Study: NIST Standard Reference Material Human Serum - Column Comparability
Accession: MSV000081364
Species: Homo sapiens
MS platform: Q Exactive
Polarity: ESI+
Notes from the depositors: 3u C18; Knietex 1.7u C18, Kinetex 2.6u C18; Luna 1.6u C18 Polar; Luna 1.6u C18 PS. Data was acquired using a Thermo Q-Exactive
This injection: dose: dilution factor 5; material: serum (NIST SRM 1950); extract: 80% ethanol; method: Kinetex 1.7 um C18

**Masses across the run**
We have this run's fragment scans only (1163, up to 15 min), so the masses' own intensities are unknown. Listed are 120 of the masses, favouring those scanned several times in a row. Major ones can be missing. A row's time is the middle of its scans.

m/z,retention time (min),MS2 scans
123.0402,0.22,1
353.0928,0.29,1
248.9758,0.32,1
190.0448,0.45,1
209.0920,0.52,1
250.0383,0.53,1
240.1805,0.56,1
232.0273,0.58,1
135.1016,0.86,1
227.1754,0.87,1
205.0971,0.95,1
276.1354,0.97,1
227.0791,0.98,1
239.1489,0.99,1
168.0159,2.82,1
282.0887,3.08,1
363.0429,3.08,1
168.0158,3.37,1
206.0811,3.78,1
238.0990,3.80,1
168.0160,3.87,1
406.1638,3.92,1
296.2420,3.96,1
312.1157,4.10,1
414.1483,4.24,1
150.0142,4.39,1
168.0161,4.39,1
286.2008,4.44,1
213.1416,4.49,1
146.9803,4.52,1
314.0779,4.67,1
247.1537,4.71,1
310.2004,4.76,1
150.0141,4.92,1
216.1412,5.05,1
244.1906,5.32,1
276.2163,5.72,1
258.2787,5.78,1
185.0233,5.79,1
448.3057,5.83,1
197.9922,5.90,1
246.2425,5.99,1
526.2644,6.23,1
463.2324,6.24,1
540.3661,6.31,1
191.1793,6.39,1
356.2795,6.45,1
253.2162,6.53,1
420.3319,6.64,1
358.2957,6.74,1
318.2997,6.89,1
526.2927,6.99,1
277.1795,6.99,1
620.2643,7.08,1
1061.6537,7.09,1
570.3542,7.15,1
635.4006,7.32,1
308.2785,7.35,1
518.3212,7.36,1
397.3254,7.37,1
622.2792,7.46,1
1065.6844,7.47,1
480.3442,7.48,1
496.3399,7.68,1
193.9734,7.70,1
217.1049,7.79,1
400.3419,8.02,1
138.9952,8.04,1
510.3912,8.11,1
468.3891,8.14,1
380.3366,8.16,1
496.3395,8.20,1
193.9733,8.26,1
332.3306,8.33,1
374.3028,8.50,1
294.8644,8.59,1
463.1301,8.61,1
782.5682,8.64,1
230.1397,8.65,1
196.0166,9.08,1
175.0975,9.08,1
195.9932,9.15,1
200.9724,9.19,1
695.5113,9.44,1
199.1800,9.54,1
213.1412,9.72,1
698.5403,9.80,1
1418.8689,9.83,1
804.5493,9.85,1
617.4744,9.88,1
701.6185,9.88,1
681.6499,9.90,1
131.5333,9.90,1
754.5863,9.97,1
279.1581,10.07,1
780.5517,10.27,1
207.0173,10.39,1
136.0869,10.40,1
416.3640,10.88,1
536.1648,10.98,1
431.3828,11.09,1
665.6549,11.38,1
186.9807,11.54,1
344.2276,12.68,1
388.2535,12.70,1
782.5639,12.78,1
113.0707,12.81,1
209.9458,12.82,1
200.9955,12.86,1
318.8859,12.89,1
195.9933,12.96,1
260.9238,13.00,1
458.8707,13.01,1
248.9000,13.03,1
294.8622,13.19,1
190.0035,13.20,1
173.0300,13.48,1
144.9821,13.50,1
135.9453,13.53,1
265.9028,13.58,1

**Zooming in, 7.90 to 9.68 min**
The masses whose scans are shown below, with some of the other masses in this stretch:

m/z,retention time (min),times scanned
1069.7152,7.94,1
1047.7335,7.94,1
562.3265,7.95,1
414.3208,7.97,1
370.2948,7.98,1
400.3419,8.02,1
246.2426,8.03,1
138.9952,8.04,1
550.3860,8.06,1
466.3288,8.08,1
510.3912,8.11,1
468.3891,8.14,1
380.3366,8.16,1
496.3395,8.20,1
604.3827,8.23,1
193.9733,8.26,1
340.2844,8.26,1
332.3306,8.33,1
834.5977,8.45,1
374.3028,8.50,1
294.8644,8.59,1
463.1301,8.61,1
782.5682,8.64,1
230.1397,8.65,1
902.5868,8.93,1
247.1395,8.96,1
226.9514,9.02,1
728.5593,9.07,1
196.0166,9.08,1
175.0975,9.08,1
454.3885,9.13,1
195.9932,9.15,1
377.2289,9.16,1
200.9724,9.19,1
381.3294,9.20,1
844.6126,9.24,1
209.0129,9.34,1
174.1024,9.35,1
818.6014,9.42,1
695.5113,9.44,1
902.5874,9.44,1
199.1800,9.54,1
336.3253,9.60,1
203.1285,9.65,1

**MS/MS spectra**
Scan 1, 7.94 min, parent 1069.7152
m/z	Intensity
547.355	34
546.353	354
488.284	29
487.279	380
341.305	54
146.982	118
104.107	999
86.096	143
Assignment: The ion is C52H108N2NaO14P2+. Likely class: Glycerophospholipids.
Assigned peaks:
  86.096 C5H12N+
  104.107 C5H14NO+
  146.982 C2H5NaO4P+

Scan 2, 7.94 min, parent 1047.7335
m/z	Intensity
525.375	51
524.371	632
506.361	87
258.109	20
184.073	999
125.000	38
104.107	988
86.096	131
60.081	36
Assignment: The ion is C52H109N2O14P2+. Likely class: Glycerophospholipids.
Assigned peaks:
  86.096 C5H12N+
  104.107 C5H14NO+
  184.073 C5H15NO4P+

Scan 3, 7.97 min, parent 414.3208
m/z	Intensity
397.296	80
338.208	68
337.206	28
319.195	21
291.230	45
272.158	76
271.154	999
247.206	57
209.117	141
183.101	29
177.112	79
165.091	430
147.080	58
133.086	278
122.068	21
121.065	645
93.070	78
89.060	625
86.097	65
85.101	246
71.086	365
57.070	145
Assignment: The ion is C23H44NO5+.
Assigned peaks:
  57.070 C4H9+
  71.086 C5H11+
  85.101 C6H13+
  93.070 C7H9+
  121.065 C8H9O+
  147.080 C10H11O+
  165.091 C10H13O2+
  209.117 C12H17O3+
  271.154 C14H23O5+
  397.296 C23H41O5+ (loss of NH3)

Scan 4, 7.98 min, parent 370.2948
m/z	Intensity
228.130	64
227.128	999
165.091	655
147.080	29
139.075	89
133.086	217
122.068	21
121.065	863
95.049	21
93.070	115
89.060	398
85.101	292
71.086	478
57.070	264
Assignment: Ion C21H40NO4+, likely [M+NH4]+ of C21H36O4; structure open. Likely class: Phenol ethers.
Assigned peaks:
  57.070 C4H9+
  71.086 C5H11+
  85.101 C6H13+
  93.070 C7H9+
  121.065 C8H9O+
  139.075 C8H11O2+
  165.091 C10H13O2+
  227.128 C12H19O4+
Structure candidates for C21H36O4 [M+NH4]+, most likely first:
  CCCCCCC(C)(C)c1ccc(OCCOCCOCCO)cc1, p=29%
  something else, p=71%

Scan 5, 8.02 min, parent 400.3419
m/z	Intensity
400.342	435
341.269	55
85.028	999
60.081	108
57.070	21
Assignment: The ion is C23H46NO4+. Likely class: Fatty Acyls.
Assigned peaks:
  60.081 C3H10N+
  85.028 C4H5O2+
  341.269 C20H37O4+ (loss of C3H9N)
  400.342 precursor

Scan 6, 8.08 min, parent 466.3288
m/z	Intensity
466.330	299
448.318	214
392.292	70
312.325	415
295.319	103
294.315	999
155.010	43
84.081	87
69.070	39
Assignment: Ion C23H49NO6P+, likely [M+H]+ of C23H48NO6P; structure open. Likely class: Glycerophospholipids.
Assigned peaks:
  84.081 C5H10N+
  155.010 C3H8O5P+
  294.315 C20H40N+
  312.325 C20H42NO+
  392.292 C20H43NO4P+ (loss of C3H6O2)
  448.318 C23H47NO5P+ (loss of H2O)
  466.330 precursor

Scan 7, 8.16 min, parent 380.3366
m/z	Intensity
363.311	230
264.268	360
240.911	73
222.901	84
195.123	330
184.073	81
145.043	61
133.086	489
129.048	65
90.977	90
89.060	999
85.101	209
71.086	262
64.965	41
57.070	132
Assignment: The ion is C20H46NO5+. Likely class: Organooxygen compounds.
Assigned peaks:
  57.070 C4H9+
  71.086 C5H11+
  85.101 C6H13+
  195.123 C8H19O5+
  264.268 C18H34N+
  363.311 C20H43O5+ (loss of NH3)

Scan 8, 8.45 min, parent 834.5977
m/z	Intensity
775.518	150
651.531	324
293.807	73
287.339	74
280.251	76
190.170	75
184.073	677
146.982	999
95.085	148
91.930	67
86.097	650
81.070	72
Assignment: Ion C46H86NNaO8P+, likely [M+Na]+ of C46H86NO8P; structure open. Likely class: Glycerophospholipids.
Assigned peaks:
  81.070 C6H9+
  86.097 C5H12N+
  95.085 C7H11+
  146.982 C2H5NaO4P+

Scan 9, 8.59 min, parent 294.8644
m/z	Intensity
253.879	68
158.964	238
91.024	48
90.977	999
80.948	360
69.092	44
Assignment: Likely inorganic or metal-containing ion.

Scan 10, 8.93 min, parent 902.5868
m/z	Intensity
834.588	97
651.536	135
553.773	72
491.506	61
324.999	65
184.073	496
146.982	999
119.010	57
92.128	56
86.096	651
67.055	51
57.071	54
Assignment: No confident formula. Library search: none.

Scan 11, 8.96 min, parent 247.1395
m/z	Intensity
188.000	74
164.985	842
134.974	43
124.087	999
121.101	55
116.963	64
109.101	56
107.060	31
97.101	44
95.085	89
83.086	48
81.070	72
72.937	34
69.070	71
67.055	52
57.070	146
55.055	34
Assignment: No confident formula. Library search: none.

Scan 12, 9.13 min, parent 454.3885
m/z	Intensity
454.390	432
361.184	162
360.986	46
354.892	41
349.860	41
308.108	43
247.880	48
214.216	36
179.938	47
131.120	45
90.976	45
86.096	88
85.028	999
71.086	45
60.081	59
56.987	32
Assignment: Candidate ion formulas, none certain: C27H52NO4+ 0.61. Top candidate: [M+H]+ of C27H51NO4. Assuming C27H52NO4+: fragments: 86.096 C5H12N+, 85.028 C4H5O2+, 71.086 C5H11+, 60.081 C3H10N+. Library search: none.

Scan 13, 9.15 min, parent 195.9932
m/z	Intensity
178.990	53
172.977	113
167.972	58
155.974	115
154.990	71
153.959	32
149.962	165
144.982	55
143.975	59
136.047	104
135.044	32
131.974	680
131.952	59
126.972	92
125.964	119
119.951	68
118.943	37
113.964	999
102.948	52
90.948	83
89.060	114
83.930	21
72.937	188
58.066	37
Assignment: Likely inorganic or metal-containing ion.

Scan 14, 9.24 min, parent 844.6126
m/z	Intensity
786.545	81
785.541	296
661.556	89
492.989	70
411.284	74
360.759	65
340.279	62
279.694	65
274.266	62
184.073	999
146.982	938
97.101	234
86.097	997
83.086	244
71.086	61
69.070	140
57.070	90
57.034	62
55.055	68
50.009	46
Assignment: Losses from the precursor: C3H9N to 785.541. No confident formula. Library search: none.

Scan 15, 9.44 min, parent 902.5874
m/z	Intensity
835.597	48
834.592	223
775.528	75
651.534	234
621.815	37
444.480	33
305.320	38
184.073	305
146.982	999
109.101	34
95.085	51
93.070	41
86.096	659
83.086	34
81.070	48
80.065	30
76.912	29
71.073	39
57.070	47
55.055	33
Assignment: Best ion formula, uncertain: C49H86NNaO10P+. Another ion of the same compound would help confirm this.
Assigned peaks:
  57.070 C4H9+
  81.070 C6H9+
  86.096 C5H12N+
  93.070 C7H9+
  95.085 C7H11+
  146.982 C2H5NaO4P+
  775.528 C45H76O8P+

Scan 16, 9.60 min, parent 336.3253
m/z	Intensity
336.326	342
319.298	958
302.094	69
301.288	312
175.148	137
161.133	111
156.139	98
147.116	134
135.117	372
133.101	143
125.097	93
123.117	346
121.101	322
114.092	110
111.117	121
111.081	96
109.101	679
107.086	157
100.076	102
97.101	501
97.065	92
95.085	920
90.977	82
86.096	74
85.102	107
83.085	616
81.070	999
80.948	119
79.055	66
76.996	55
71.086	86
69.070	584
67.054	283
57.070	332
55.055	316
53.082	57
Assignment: A weak lead: FA 22:2 amide, C22H41NO, [M+H]+.
Assigned peaks:
  55.055 C4H7+
  57.070 C4H9+
  67.054 C5H7+
  69.070 C5H9+
  71.086 C5H11+
  79.055 C6H7+
  81.070 C6H9+
  83.085 C6H11+
  85.102 C6H13+
  86.096 C5H12N+
  95.085 C7H11+
  97.065 C6H9O+
  97.101 C7H13+
  100.076 C5H10NO+
  107.086 C8H11+
  109.101 C8H13+
  111.081 C7H11O+
  111.117 C8H15+
  114.092 C6H12NO+
  121.101 C9H13+
  123.117 C9H15+
  133.101 C10H13+
  135.117 C10H15+
  147.116 C11H15+
  156.139 C9H18NO+
  161.133 C12H17+
  175.148 C13H19+
  301.288 C22H37+ (loss of H2O + NH3)
  319.298 C22H39O+ (loss of NH3)
  336.326 precursor

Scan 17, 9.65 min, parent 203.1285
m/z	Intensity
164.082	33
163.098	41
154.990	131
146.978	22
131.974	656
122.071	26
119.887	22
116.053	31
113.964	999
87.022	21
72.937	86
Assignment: Best ion formula, uncertain: C11H15N4+. Another ion of the same compound would help confirm this. Some main peaks are unassigned, so the spectrum may be mixed.

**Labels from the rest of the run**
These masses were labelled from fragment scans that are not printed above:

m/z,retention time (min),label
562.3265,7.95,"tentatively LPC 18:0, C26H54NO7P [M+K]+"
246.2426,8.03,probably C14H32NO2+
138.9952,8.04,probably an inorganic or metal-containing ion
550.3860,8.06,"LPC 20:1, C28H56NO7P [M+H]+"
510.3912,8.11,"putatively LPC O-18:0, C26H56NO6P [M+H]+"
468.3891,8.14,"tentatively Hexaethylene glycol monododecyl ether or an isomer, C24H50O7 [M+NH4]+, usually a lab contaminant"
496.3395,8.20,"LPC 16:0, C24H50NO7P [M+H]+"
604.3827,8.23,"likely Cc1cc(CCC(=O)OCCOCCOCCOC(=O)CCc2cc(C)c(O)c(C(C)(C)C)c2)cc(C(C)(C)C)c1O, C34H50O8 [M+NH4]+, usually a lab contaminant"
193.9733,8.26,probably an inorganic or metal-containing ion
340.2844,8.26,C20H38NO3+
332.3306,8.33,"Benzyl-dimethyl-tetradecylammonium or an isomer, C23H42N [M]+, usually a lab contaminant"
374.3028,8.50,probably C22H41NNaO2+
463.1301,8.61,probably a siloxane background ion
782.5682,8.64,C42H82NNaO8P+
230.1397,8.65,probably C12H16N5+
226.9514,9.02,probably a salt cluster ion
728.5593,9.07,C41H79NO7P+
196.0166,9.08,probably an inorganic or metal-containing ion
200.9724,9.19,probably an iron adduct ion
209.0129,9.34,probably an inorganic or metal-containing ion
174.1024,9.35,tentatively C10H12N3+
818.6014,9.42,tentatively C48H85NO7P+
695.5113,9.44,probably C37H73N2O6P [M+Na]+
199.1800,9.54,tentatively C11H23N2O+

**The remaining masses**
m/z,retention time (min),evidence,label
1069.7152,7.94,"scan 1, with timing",probably [2M+Na]+ of the molecule that gives 562.3265 (tentatively LPC 18:0)
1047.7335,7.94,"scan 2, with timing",probably [2M+H]+ of the molecule that gives 562.3265 (tentatively LPC 18:0)
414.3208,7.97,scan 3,C23H44NO5+
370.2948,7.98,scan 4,probably C21H36O4 [M+NH4]+
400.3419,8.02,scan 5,C23H46NO4+
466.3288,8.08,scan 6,probably C23H48NO6P [M+H]+
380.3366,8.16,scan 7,C20H46NO5+
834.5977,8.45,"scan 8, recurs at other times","probably C46H86NO8P [M+Na]+ (perhaps background, or a peak's tail)"
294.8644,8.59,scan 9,probably an inorganic or metal-containing ion
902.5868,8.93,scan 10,no label
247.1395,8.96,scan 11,no label
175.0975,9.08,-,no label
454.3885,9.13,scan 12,no label
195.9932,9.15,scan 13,probably an inorganic or metal-containing ion
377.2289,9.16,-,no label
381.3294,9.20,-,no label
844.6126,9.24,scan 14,no label
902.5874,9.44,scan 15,tentatively C49H86NNaO10P+
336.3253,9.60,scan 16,"tentatively FA 22:2 amide, C22H41NO [M+H]+, usually a lab contaminant"
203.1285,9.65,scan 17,tentatively C11H15N4+ (the spectrum may be mixed)

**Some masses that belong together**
- At 7.95 min, 3 masses probably come from one molecule, tentatively LPC 18:0 (C26H54NO7P): 562.3265 [M+K]+, 1047.7335 [2M+H]+ and 1069.7152 [2M+Na]+.